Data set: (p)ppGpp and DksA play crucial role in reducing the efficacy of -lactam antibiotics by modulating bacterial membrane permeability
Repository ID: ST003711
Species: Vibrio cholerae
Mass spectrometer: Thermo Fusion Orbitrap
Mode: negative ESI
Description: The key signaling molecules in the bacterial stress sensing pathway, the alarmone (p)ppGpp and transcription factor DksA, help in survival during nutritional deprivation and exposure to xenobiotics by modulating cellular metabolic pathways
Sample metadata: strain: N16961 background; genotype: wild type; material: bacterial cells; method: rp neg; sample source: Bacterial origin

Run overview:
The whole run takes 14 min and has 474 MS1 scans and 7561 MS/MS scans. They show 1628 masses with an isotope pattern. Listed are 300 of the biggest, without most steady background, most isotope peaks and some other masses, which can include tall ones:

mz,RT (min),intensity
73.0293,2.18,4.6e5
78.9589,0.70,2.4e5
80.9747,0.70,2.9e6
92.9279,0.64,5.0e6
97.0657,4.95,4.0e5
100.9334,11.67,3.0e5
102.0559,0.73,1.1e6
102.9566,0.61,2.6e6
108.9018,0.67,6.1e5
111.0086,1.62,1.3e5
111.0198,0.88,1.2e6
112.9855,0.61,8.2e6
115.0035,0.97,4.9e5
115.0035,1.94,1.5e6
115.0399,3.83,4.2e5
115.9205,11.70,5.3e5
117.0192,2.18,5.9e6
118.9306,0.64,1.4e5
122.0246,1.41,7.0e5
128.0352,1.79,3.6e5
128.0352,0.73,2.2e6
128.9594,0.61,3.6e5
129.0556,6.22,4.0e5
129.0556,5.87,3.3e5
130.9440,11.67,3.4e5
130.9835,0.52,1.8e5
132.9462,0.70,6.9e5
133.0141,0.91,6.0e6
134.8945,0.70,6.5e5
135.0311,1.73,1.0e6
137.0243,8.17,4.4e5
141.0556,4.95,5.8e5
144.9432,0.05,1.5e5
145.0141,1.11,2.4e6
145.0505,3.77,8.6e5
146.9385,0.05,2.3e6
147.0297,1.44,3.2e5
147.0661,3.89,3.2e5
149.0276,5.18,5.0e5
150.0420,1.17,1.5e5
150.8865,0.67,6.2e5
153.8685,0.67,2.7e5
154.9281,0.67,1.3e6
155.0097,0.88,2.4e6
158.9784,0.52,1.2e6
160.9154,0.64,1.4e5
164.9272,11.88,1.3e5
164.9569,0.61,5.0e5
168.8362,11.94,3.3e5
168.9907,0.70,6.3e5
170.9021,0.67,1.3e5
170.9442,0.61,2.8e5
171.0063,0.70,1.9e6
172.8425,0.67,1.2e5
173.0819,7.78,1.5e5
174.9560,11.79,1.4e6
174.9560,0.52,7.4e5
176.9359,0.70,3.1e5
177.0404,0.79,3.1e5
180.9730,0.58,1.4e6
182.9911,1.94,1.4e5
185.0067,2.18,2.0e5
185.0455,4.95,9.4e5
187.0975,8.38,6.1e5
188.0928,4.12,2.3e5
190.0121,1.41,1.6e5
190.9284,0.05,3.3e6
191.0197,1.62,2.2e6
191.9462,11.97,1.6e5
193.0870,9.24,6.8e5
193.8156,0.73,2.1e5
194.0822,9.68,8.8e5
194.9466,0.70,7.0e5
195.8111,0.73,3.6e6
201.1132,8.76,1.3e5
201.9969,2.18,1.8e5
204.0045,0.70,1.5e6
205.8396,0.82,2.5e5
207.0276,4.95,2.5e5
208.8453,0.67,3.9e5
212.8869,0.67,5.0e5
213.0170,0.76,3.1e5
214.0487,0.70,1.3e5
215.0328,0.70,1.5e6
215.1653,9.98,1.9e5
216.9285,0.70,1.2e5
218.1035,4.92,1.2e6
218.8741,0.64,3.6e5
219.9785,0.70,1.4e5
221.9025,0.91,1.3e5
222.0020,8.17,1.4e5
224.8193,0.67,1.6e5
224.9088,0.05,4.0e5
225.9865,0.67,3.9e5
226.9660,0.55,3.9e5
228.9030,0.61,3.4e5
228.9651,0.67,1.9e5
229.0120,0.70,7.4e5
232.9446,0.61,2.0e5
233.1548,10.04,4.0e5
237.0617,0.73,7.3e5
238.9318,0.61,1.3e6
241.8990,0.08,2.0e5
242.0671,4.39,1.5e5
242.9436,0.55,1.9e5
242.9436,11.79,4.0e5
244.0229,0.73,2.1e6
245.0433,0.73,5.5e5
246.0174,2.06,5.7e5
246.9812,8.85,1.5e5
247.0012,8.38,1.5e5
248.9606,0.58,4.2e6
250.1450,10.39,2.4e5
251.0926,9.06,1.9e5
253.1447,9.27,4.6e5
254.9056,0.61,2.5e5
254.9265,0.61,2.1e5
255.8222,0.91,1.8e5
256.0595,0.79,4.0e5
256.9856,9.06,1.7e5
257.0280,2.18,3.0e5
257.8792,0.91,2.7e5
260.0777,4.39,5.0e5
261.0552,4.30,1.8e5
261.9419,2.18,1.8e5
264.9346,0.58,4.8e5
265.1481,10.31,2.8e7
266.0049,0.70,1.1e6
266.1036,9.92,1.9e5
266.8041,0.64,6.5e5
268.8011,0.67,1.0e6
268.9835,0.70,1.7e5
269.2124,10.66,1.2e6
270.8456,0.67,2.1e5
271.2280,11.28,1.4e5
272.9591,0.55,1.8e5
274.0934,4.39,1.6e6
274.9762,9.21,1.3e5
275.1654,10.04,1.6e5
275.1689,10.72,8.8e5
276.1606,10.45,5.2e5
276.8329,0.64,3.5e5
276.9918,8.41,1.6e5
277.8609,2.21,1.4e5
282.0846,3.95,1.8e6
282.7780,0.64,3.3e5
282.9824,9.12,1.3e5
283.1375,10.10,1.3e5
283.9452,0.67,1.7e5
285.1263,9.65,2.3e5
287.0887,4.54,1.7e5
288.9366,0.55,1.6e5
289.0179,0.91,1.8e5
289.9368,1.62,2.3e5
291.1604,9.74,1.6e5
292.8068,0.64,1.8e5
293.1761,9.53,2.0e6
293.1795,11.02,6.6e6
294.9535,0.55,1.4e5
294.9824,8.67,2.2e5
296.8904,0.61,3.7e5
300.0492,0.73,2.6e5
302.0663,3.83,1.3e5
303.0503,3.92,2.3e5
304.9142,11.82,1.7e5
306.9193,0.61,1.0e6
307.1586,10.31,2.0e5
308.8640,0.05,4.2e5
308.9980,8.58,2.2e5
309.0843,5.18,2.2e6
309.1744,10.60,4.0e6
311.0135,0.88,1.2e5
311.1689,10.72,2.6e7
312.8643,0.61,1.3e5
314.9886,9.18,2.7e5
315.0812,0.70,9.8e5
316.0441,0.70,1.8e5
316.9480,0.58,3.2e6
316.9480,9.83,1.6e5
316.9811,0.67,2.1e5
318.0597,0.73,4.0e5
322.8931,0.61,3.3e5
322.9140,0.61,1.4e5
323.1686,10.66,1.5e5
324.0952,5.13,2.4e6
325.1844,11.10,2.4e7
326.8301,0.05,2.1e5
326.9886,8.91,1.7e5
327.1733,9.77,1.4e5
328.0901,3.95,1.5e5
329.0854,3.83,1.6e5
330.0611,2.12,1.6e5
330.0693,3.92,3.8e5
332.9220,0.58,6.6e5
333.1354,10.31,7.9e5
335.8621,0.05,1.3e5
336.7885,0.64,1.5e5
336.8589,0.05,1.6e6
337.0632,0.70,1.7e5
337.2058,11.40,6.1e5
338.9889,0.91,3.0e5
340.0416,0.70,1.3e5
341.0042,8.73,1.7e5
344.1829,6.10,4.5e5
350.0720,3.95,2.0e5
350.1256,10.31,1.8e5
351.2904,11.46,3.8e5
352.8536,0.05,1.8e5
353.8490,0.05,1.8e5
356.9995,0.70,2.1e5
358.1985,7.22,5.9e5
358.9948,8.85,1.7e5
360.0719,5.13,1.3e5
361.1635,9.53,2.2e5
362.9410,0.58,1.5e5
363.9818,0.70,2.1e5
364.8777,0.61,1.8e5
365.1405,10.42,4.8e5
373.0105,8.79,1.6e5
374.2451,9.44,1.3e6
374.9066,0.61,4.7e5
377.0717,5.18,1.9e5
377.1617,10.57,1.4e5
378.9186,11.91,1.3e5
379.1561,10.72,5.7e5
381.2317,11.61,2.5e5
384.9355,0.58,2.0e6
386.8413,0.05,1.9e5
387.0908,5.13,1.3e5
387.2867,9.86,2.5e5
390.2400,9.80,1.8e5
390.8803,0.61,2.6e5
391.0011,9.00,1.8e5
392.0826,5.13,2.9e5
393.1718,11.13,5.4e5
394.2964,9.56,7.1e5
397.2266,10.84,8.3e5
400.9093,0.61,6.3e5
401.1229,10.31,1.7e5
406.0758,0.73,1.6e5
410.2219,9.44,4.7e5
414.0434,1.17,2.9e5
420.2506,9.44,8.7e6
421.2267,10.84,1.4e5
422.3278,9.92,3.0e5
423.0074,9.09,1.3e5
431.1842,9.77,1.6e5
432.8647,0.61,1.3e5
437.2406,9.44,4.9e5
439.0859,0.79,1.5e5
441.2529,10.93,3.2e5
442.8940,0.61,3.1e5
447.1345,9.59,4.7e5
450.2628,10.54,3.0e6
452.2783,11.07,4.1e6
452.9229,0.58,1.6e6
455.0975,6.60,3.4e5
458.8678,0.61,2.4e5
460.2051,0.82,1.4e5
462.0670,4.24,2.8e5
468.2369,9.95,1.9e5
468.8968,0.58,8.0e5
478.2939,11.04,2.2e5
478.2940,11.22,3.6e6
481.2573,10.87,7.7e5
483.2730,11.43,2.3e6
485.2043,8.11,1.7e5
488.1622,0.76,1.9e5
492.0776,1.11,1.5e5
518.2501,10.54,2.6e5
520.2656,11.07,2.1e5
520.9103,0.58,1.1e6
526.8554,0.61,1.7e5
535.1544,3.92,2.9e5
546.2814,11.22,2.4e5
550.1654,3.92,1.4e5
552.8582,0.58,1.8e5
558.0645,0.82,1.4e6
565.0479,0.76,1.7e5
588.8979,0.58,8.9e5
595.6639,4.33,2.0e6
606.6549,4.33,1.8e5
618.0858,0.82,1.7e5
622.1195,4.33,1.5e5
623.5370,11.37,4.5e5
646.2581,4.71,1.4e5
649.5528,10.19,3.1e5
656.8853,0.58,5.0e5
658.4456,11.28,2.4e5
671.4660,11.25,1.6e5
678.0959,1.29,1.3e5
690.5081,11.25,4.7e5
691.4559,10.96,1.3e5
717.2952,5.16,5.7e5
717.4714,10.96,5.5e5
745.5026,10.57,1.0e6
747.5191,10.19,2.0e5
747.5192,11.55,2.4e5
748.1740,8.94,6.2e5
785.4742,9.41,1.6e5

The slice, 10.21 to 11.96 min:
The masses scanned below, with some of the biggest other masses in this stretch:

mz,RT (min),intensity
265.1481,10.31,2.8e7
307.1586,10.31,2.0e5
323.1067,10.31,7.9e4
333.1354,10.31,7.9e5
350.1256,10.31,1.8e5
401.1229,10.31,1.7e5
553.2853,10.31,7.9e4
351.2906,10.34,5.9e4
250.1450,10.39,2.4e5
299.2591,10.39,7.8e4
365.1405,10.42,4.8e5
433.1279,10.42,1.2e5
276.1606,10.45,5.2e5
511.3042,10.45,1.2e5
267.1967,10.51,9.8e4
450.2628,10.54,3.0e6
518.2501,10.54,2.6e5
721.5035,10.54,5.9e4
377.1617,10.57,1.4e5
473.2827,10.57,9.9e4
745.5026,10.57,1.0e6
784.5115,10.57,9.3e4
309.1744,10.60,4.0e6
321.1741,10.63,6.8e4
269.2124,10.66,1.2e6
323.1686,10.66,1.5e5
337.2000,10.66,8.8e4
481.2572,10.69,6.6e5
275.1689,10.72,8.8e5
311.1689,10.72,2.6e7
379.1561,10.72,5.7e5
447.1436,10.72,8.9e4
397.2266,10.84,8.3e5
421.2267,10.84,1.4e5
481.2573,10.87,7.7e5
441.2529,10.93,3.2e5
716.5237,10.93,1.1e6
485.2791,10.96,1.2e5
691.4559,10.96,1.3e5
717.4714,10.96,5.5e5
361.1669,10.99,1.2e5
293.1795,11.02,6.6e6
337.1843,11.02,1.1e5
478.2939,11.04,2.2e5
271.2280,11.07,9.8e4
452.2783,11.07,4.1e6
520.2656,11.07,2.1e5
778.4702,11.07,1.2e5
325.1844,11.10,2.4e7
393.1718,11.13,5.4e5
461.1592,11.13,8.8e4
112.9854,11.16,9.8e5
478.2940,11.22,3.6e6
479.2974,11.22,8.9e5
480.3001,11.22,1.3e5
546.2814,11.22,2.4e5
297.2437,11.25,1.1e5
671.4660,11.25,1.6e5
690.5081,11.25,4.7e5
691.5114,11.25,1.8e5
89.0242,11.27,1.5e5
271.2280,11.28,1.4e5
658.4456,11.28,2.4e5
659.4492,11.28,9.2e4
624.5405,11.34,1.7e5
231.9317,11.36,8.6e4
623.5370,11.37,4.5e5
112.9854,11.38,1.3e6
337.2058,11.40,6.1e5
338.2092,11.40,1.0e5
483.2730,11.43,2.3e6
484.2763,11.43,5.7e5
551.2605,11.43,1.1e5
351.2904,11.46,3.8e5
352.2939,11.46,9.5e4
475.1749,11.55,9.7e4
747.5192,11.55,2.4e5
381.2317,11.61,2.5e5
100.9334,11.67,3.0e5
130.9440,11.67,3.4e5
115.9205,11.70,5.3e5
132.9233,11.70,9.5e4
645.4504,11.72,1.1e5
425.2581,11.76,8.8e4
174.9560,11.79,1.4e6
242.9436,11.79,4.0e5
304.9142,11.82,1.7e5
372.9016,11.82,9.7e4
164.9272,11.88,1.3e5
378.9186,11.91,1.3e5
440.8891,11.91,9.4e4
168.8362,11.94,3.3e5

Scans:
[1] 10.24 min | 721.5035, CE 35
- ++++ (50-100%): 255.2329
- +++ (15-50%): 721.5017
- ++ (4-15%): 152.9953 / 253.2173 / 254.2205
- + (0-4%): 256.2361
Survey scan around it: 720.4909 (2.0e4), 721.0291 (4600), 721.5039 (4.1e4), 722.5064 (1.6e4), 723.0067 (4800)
Level 3: PG 16:0_16:0 | C38H75O10P | [M-H]-.
Peak formulas, by exact mass:
m/z 721.5017 C38H74O10P- (precursor)
m/z 255.2329 C16H31O2-
m/z 253.2173 C16H29O2-
m/z 152.9953 C3H6O5P-

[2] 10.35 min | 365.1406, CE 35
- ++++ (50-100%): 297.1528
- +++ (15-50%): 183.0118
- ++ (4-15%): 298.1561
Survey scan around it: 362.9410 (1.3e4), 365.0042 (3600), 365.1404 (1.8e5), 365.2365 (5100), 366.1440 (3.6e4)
Likely formula C16H26O3S ([M-H+HCOONa]-, ion C17H26NaO5S-). Confidence 0.93. Likely class: Benzene and substituted derivatives. This ion alone may not settle the call.
Peak formulas, by exact mass:
m/z 297.1528 C16H25O3S- (CHNaO2 lost)
m/z 183.0118 C8H7O3S-

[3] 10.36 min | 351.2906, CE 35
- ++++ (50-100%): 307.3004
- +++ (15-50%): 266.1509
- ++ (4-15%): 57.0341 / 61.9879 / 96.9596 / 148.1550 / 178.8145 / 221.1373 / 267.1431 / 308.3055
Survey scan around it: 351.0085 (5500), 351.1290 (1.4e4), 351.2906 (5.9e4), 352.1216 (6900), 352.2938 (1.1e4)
Composition C22H39O3-; not identified further. Confidence 0.93.
Peak formulas, by exact mass:
m/z 307.3004 C21H39O- (CO2 lost)
m/z 57.0341 C3H5O-

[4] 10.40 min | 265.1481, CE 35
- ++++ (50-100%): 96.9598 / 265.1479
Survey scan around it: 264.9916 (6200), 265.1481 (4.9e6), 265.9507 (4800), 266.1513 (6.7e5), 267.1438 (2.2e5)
[M-H]- of C12H26O4S: Dodecyl sulfate, CCCCCCCCCCCCOS(=O)(=O)O, or an isomer much like it. Confidence 0.91. Likely class: Organic sulfuric acids and derivatives.
Peak formulas, by exact mass:
m/z 265.1479 C12H25O4S- (precursor)
m/z 96.9598 HO4S-

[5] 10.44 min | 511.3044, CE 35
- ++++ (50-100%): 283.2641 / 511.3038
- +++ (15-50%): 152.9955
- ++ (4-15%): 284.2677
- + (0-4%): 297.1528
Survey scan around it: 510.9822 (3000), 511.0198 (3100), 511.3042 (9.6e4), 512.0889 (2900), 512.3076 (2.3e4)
[M-H]- of LPG 18:0, C24H49O9P (rule-based lipid annotation).
Peak formulas, by exact mass:
m/z 511.3038 C24H48O9P- (precursor)
m/z 283.2641 C18H35O2-
m/z 152.9955 C3H6O5P-

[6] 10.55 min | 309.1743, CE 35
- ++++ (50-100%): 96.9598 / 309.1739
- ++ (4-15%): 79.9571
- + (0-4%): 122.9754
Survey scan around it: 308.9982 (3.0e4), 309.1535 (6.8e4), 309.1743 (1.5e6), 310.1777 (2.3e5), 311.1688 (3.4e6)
Composition C14H29O5S-; not identified further. Confidence 1.00.
Peak formulas, by exact mass:
m/z 309.1739 C14H29O5S- (precursor)
m/z 122.9754 C2H3O4S-
m/z 96.9598 HO4S-

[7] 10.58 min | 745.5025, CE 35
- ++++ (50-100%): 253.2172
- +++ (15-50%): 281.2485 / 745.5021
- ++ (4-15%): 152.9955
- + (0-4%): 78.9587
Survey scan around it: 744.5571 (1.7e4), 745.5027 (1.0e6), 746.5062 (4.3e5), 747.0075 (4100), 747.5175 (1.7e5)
phosphatidylglycerol (or its isomer BMP); PG 16:1_18:1; C40H75O10P; [M-H]-.
Peak formulas, by exact mass:
m/z 745.5021 C40H74O10P- (precursor)
m/z 281.2485 C18H33O2-
m/z 253.2172 C16H29O2-
m/z 152.9955 C3H6O5P-

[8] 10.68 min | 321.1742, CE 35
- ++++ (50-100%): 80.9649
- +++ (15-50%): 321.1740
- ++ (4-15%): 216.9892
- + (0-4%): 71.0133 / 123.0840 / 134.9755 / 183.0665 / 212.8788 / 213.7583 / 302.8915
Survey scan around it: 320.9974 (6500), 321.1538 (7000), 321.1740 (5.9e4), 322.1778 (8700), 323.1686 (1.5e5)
Composition C15H29O5S-; not identified further. Confidence 1.00. Likely class: Fatty Acyls.
Peak formulas, by exact mass:
m/z 321.1740 C15H29O5S- (precursor)
m/z 80.9649 HO3S-

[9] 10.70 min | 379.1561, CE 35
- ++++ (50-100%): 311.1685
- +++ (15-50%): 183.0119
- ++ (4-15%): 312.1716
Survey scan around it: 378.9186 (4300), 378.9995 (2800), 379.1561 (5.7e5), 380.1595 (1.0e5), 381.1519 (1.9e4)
Likely formula C17H28O3S ([M-H+HCOONa]-, ion C18H28NaO5S-). Confidence 0.93. Likely class: Benzene and substituted derivatives. This ion alone may not settle the call.
Peak formulas, by exact mass:
m/z 311.1685 C17H27O3S- (CHNaO2 lost)
m/z 183.0119 C8H7O3S-

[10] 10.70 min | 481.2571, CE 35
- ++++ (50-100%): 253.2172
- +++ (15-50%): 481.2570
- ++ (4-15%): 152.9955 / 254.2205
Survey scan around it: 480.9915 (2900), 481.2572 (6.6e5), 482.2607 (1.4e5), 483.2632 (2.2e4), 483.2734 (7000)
Lipid: LPG 16:1 (C22H43O9P, [M-H]-).
Peak formulas, by exact mass:
m/z 481.2570 C22H42O9P- (precursor)
m/z 253.2172 C16H29O2-
m/z 152.9955 C3H6O5P-

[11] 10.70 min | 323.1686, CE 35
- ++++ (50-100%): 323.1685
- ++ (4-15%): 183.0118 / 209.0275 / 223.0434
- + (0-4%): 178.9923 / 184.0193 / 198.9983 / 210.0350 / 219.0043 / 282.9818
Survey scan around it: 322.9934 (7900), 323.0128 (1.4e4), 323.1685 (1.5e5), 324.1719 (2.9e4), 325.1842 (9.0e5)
Composition C18H27O3S-; not identified further. Confidence 0.99. Likely class: Tetralins.
Peak formulas, by exact mass:
m/z 323.1685 C18H27O3S- (precursor)
m/z 223.0434 C11H11O3S-
m/z 210.0350 C10H10O3S-•
m/z 209.0275 C10H9O3S-
m/z 184.0193 C8H8O3S-•
m/z 183.0118 C8H7O3S-

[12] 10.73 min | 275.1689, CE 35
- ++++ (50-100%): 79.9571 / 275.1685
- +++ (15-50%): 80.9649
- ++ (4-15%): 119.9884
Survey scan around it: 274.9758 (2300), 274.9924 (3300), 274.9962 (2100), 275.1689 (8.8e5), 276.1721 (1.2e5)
Likely formula C14H28O3S ([M-H]-, ion C14H27O3S-). Confidence 1.00. Likely class: Organic sulfonic acids and derivatives.
Peak formulas, by exact mass:
m/z 275.1685 C14H27O3S- (precursor)
m/z 80.9649 HO3S-
Candidates for C14H28O3S [M-H]-, with the chance of each:
44% tetradec-1-ene-1-sulfonic acid, CCCCCCCCCCCCC=CS(=O)(=O)O
56% other

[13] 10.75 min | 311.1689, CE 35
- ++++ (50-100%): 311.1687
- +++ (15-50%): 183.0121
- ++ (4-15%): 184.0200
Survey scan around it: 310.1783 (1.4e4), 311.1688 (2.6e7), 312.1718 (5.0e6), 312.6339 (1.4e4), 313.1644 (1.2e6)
Comes out with scan 9, and the two masses fit one molecule, C17H28O3S, as [M-H+HCOONa]- there and [M-H]- here. So this ion is probably C17H27O3S-.
Peak formulas, by exact mass:
m/z 311.1687 C17H27O3S- (precursor)
m/z 184.0200 C8H8O3S-•
m/z 183.0121 C8H7O3S-

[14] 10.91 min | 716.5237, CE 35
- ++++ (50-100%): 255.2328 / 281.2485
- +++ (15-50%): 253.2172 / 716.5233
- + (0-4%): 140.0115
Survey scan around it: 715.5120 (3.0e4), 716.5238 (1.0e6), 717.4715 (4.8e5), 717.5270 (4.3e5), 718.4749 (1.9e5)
[M-H]- of PE 16:0_18:1, C39H76NO8P (rule-based lipid annotation). Double-bond positions are not determined.
Peak formulas, by exact mass:
m/z 716.5233 C39H75NO8P- (precursor)
m/z 281.2485 C18H33O2-
m/z 255.2328 C16H31O2-
m/z 253.2172 C16H29O2-

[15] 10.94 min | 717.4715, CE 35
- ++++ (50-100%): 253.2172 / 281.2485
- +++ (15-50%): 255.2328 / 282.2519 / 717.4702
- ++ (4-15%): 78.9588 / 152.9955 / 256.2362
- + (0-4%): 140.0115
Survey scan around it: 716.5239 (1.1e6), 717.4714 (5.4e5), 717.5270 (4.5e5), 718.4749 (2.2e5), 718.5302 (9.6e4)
Fragments are those of a phosphatidylglycerol (or its isomer BMP). Mass fits PG 16:1_16:1, C38H71O10P, as [M-H]-.
Peak formulas, by exact mass:
m/z 717.4702 C38H70O10P- (precursor)
m/z 281.2485 C18H33O2-
m/z 255.2328 C16H31O2-
m/z 253.2172 C16H29O2-
m/z 152.9955 C3H6O5P-
m/z 78.9588 O3P-

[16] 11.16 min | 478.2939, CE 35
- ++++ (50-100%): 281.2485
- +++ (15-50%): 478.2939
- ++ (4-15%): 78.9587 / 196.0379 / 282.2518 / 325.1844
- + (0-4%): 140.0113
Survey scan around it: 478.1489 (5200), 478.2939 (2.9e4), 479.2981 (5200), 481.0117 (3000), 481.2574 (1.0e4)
lysophosphatidylethanolamine; LPE 18:1; C23H46NO7P; [M-H]-.
Peak formulas, by exact mass:
m/z 478.2939 C23H45NO7P- (precursor)
m/z 281.2485 C18H33O2-
m/z 196.0379 C5H11NO5P-
m/z 78.9587 O3P-

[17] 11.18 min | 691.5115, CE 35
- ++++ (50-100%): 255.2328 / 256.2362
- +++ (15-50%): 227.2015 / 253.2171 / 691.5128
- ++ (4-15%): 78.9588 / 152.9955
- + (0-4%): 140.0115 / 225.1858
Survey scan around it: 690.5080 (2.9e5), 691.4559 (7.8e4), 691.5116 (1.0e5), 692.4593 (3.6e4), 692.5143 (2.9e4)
Probably PE 32:0, C37H74NO8P, as [M-H]-. What was isolated is the M+1 isotope of that ion. Confidence 0.74.

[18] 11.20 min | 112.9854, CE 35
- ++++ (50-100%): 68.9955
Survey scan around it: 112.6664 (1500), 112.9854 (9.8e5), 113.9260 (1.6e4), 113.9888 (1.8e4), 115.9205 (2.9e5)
[M-H]- of C2HF3O2, probably Trifluoroacetic acid, O=C(O)C(F)(F)F. Confidence 0.77. Likely class: Carboxylic acids and derivatives. A better scan would help confirm this.
Peak formulas, by exact mass:
m/z 68.9955 CF3- (CO2 lost)
Candidates for C2HF3O2 [M-H]-, with the chance of each:
77% Trifluoroacetic acid, O=C(O)C(F)(F)F
23% other

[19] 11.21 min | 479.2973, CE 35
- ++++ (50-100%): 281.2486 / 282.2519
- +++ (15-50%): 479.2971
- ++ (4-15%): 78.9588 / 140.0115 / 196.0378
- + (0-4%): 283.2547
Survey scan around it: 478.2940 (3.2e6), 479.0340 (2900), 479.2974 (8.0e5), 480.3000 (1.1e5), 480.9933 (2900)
Composition C23H45NO7P-; not identified further. What was isolated is the M+1 isotope of that ion.

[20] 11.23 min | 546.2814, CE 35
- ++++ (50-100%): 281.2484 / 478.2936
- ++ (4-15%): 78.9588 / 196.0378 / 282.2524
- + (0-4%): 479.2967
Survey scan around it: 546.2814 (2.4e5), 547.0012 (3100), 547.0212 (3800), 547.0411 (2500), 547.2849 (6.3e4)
Appears at about the same time as scan 16, and together they fit one molecule, C23H46NO7P, as [M-H]- there and [M-H+HCOONa]- here. Tentatively the lipid LPE 18:1 (C23H46NO7P, [M-H+HCOONa]-). This ion alone may not settle the call. Confidence 0.52.
Peak formulas, by exact mass:
m/z 478.2936 C23H45NO7P- (CHNaO2 lost)
m/z 281.2484 C18H33O2-
m/z 78.9588 O3P-

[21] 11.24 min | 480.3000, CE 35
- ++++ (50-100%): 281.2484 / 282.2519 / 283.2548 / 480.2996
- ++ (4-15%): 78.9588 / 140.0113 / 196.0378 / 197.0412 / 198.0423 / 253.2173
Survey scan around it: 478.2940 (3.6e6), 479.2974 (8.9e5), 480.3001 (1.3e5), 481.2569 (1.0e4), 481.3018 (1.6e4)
Probably LPE 18:1, C23H46NO7P, as [M-H]-. What was isolated is the M+2 isotope of that ion. Confidence 0.87.

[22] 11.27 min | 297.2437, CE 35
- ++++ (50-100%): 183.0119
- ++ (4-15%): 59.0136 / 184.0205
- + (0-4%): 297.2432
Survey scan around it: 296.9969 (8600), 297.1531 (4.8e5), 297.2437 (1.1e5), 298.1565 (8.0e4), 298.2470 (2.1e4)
Likely formula C18H34O3 ([M-H]-, ion C18H33O3-). The spectrum may be mixed.

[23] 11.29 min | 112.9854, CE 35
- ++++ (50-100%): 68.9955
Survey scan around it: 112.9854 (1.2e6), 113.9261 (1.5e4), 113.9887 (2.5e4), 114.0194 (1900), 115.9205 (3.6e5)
[M-H]- of C2HF3O2, probably Trifluoroacetic acid, O=C(O)C(F)(F)F. Confidence 0.77. Likely class: Carboxylic acids and derivatives. A better scan would help confirm this.
Peak formulas, by exact mass:
m/z 68.9955 CF3- (CO2 lost)
Candidates for C2HF3O2 [M-H]-, with the chance of each:
77% Trifluoroacetic acid, O=C(O)C(F)(F)F
23% other

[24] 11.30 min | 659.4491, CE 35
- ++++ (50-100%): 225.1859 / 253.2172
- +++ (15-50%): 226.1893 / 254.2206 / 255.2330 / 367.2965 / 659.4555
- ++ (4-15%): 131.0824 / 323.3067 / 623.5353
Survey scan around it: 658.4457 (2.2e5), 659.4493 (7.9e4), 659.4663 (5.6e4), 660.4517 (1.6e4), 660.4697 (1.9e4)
[M-H]- of PE 30:2, C35H66NO8P. What was isolated is the M+1 isotope of that ion. Confidence 0.92.

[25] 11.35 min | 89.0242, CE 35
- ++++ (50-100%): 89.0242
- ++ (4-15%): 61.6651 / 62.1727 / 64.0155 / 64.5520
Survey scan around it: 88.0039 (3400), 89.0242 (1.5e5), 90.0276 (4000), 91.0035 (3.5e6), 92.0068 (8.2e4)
Ion formula probably C3H5O3-. May be an in-source fragment.

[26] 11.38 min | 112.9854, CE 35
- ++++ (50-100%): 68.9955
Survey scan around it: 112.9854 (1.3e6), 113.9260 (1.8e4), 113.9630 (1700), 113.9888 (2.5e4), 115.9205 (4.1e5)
[M-H]- of C2HF3O2, probably Trifluoroacetic acid, O=C(O)C(F)(F)F. Confidence 0.81. Likely class: Carboxylic acids and derivatives.
Peak formulas, by exact mass:
m/z 68.9955 CF3- (CO2 lost)
Candidates for C2HF3O2 [M-H]-, with the chance of each:
81% Trifluoroacetic acid, O=C(O)C(F)(F)F
19% other

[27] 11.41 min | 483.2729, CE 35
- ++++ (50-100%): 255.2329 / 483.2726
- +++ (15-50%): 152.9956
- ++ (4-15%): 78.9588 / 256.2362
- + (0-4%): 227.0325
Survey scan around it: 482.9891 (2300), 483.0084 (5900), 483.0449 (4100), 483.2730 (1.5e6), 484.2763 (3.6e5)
Fragments are those of a lysophosphatidylglycerol. Mass fits LPG 16:0, C22H45O9P, as [M-H]-.
Peak formulas, by exact mass:
m/z 483.2726 C22H44O9P- (precursor)
m/z 255.2329 C16H31O2-
m/z 152.9956 C3H6O5P-
m/z 78.9588 O3P-

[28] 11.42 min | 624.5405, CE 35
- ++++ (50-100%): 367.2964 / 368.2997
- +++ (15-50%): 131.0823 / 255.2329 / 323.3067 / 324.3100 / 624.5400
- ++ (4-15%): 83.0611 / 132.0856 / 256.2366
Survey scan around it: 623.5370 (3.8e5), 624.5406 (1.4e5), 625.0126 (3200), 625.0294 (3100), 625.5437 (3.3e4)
Composition C37H71N2O5-; not identified further. Confidence 0.98. Likely class: Carboxylic acids and derivatives. What was isolated is the M+1 isotope of that ion.

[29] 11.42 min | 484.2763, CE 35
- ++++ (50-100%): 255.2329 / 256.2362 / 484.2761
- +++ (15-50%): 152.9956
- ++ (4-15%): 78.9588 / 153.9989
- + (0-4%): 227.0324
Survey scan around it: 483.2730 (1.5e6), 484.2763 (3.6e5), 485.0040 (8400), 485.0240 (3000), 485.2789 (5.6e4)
Composition C22H44O9P-; not identified further. What was isolated is the M+1 isotope of that ion.

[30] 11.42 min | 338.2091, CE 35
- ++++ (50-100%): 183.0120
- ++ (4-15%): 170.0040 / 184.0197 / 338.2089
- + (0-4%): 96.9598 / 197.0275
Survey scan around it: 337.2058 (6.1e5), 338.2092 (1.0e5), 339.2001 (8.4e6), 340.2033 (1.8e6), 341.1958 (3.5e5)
Composition C16H33O5S-; not identified further. What was isolated is the M+1 isotope of that ion.

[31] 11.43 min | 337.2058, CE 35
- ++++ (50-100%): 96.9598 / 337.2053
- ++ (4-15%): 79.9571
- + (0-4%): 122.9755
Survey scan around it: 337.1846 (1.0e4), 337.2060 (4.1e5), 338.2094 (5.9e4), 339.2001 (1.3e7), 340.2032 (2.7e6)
[M-H]- of C16H34O5S; probably 2-tetradecoxyethyl hydrogen sulfate, CCCCCCCCCCCCCCOCCOS(=O)(=O)O or a near isomer. Confidence 0.79. Likely class: Organic sulfuric acids and derivatives.
Peak formulas, by exact mass:
m/z 337.2053 C16H33O5S- (precursor)
m/z 122.9755 C2H3O4S-
m/z 96.9598 HO4S-

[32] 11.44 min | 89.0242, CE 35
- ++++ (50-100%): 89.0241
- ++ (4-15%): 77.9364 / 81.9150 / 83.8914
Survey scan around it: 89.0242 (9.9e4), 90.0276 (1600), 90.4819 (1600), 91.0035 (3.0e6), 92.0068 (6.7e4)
Ion formula probably C3H5O3-. May be an in-source fragment.

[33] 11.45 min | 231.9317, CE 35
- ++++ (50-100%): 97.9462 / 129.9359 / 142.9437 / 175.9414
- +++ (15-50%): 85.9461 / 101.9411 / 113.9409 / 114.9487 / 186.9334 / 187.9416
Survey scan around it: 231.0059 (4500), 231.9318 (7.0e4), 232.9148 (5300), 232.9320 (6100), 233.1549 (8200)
Reads as inorganic or metal-containing ion. Confidence 0.80.

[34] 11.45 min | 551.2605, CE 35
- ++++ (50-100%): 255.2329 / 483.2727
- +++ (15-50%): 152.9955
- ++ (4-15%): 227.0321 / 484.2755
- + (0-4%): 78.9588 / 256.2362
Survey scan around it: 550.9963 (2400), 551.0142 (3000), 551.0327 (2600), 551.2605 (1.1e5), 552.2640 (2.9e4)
Appears at about the same time as scan 27, and the two masses fit one molecule, C22H45O9P, as [M-H]- there and [M-H+HCOONa]- here. Tentatively the lipid LPG 16:0 (C22H45O9P, [M-H+HCOONa]-). This ion alone may not settle the call. Confidence 0.67.
Peak formulas, by exact mass:
m/z 483.2727 C22H44O9P- (CHNaO2 lost)
m/z 255.2329 C16H31O2-

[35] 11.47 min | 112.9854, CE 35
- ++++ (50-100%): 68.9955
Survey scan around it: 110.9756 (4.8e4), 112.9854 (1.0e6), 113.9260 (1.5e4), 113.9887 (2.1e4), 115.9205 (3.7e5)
[M-H]- of C2HF3O2, probably Trifluoroacetic acid, O=C(O)C(F)(F)F. Confidence 0.77. Likely class: Carboxylic acids and derivatives. A better scan would help confirm this.
Peak formulas, by exact mass:
m/z 68.9955 CF3- (CO2 lost)
Candidates for C2HF3O2 [M-H]-, with the chance of each:
77% Trifluoroacetic acid, O=C(O)C(F)(F)F
23% other

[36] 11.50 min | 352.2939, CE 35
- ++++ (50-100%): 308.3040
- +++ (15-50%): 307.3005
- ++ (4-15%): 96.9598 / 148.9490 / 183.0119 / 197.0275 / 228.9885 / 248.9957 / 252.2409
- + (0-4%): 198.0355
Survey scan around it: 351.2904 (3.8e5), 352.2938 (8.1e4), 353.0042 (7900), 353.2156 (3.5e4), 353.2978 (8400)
Composition C22H39O3-; not identified further. What was isolated is the M+1 isotope of that ion.

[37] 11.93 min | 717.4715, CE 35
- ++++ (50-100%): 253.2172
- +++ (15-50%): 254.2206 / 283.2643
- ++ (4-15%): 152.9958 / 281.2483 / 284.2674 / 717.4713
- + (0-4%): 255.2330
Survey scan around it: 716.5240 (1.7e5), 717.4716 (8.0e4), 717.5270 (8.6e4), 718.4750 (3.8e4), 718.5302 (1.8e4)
Composition C38H70O10P-; not identified further. Confidence 1.00. Likely class: Glycerophospholipids.
Peak formulas, by exact mass:
m/z 717.4713 C38H70O10P- (precursor)
m/z 283.2643 C18H35O2-
m/z 281.2483 C18H33O2-
m/z 253.2172 C16H29O2-
m/z 152.9958 C3H6O5P-

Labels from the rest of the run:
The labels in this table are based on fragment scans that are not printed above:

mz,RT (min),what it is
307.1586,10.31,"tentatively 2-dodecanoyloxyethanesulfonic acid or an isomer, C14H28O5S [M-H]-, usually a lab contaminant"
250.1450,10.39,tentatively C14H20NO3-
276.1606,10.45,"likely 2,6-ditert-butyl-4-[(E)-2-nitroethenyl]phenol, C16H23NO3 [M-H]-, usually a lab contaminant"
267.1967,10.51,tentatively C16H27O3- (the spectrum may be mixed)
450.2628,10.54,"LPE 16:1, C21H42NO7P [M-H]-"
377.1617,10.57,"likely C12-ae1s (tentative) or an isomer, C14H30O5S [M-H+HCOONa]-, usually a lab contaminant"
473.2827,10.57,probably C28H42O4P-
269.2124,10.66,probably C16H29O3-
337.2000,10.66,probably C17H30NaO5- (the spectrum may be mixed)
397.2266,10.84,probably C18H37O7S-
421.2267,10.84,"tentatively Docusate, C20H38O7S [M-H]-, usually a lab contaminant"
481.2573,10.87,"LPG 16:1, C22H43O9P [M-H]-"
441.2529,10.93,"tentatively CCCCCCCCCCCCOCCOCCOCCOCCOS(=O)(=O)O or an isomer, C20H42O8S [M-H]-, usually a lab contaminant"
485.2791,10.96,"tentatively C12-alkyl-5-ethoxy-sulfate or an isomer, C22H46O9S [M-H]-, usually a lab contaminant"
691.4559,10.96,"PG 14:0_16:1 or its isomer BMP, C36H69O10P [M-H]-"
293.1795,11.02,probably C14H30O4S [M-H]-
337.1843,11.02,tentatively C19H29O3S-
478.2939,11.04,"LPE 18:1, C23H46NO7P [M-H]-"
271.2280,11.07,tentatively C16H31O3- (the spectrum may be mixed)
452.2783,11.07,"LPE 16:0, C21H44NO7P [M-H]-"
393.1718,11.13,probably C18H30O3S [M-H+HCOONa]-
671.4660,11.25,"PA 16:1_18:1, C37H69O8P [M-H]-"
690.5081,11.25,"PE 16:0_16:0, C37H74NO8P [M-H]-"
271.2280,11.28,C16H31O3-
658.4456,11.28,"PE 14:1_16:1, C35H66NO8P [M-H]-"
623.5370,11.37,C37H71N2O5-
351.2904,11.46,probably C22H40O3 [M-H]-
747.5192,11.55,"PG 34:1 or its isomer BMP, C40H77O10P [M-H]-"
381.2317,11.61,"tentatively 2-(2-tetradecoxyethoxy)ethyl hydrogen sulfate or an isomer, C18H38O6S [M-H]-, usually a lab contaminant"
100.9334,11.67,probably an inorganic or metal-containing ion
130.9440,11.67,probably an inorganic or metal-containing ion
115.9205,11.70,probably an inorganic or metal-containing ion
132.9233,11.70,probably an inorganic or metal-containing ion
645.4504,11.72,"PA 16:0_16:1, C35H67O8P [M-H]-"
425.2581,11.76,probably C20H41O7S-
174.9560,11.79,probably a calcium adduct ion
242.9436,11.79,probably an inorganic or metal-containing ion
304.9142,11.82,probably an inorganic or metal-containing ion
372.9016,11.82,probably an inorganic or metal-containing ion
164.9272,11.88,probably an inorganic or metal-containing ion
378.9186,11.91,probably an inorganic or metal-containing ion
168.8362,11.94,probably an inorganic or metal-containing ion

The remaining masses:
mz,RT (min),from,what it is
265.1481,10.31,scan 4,"Dodecyl sulfate or an isomer, C12H26O4S [M-H]-, usually a lab contaminant"
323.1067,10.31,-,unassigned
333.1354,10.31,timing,"probably [M-H+HCOONa]- of the molecule that gives 265.1481 (Dodecyl sulfate or an isomer), usually a lab contaminant"
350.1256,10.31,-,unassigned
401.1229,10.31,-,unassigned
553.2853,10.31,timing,"probably [2M+Na-2H]- of the molecule that gives 265.1481 (Dodecyl sulfate or an isomer), usually a lab contaminant"
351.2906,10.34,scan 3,C22H39O3-
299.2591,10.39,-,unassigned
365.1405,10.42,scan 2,probably C16H26O3S [M-H+HCOONa]-
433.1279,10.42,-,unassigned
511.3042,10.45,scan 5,"LPG 18:0, C24H49O9P [M-H]-"
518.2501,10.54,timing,probably [M-H+HCOONa]- of the molecule that gives 450.2628 (LPE 16:1)
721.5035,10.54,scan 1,"PG 16:0_16:0 or its isomer BMP, C38H75O10P [M-H]-"
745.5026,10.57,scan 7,"PG 16:1_18:1 or its isomer BMP, C40H75O10P [M-H]-"
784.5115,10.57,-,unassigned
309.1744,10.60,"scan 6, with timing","probably [M-H]- of the molecule that gives 377.1617 (likely C12-ae1s (tentative) or an isomer), usually a lab contaminant"
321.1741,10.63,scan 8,C15H29O5S-
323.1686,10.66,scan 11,C18H27O3S-
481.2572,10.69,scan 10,"LPG 16:1, C22H43O9P [M-H]-"
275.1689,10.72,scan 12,probably C14H28O3S [M-H]-
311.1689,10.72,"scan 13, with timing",probably [M-H]- of the molecule that gives 379.1561 (C17H28O3S)
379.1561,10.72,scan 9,probably C17H28O3S [M-H+HCOONa]-
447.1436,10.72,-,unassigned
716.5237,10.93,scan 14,"PE 16:0_18:1, C39H76NO8P [M-H]-"
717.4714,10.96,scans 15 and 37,"PG 16:1_16:1 or its isomer BMP, C38H71O10P [M-H]-"
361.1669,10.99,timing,probably [M-H+HCOONa]- of the molecule that gives 293.1795 (C14H30O4S)
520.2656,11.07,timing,probably [M-H+HCOONa]- of the molecule that gives 452.2783 (LPE 16:0)
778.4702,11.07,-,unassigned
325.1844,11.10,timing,probably [M-H]- of the molecule that gives 393.1718 (C18H30O3S)
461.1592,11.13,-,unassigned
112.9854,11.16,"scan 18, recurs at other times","likely Trifluoroacetic acid, C2HF3O2 [M-H]-, usually a lab contaminant (perhaps background, or a peak's tail)"
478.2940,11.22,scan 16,"LPE 18:1, C23H46NO7P [M-H]-"
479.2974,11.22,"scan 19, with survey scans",probably an isotope peak of 478.2940
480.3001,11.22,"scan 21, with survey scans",probably an isotope peak of 478.2940
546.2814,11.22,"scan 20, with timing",probably [M-H+HCOONa]- of the molecule that gives 478.2940 (LPE 18:1)
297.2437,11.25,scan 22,probably C18H34O3 [M-H]- (the spectrum may be mixed)
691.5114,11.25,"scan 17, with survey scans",probably an isotope peak of 690.5081
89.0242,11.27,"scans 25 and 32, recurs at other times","tentatively C3H5O3- (perhaps background, or a peak's tail)"
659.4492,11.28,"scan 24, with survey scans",probably an isotope peak of 658.4456
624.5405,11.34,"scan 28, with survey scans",probably an isotope peak of 623.5370
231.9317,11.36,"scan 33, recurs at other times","probably an inorganic or metal-containing ion (perhaps background, or a peak's tail)"
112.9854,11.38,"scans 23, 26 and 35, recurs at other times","likely Trifluoroacetic acid, C2HF3O2 [M-H]-, usually a lab contaminant (perhaps background, or a peak's tail)"
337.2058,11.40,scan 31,"likely 2-tetradecoxyethyl hydrogen sulfate or an isomer, C16H34O5S [M-H]-, usually a lab contaminant"
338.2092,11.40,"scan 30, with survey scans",probably an isotope peak of 337.2058
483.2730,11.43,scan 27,"LPG 16:0, C22H45O9P [M-H]-"
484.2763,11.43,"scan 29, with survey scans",probably an isotope peak of 483.2730
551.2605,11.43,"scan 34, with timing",probably [M-H+HCOONa]- of the molecule that gives 483.2730 (LPG 16:0)
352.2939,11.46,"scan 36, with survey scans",probably an isotope peak of 351.2904
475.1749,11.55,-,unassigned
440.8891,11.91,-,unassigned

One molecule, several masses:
- At 10.31 min, 3 masses probably come from one molecule, Dodecyl sulfate or an isomer (C12H26O4S), usually a lab contaminant: 265.1481 [M-H]-, 333.1354 [M-H+HCOONa]- and 553.2853 [2M+Na-2H]-.
- At 10.54 min, 2 masses probably come from one molecule, LPE 16:1 (C21H42NO7P): 450.2628 [M-H]- and 518.2501 [M-H+HCOONa]-.
- At 10.57 min, 2 masses probably come from one molecule, likely C12-ae1s (tentative) or an isomer (C14H30O5S), usually a lab contaminant: 377.1617 [M-H+HCOONa]- and 309.1744 [M-H]-.
- At 10.72 min, 2 masses probably come from one molecule, C17H28O3S: 379.1561 [M-H+HCOONa]- and 311.1689 [M-H]-.
- At 11.02 min, 2 masses probably come from one molecule, C14H30O4S: 293.1795 [M-H]- and 361.1669 [M-H+HCOONa]-.
- At 11.07 min, 2 masses probably come from one molecule, LPE 16:0 (C21H44NO7P): 452.2783 [M-H]- and 520.2656 [M-H+HCOONa]-.
- At 11.13 min, 2 masses probably come from one molecule, C18H30O3S: 393.1718 [M-H+HCOONa]- and 325.1844 [M-H]-.
- At 11.22 min, 2 masses probably come from one molecule, LPE 18:1 (C23H46NO7P): 478.2940 [M-H]- and 546.2814 [M-H+HCOONa]-.
- At 11.43 min, 2 masses probably come from one molecule, LPG 16:0 (C22H45O9P): 483.2730 [M-H]- and 551.2605 [M-H+HCOONa]-.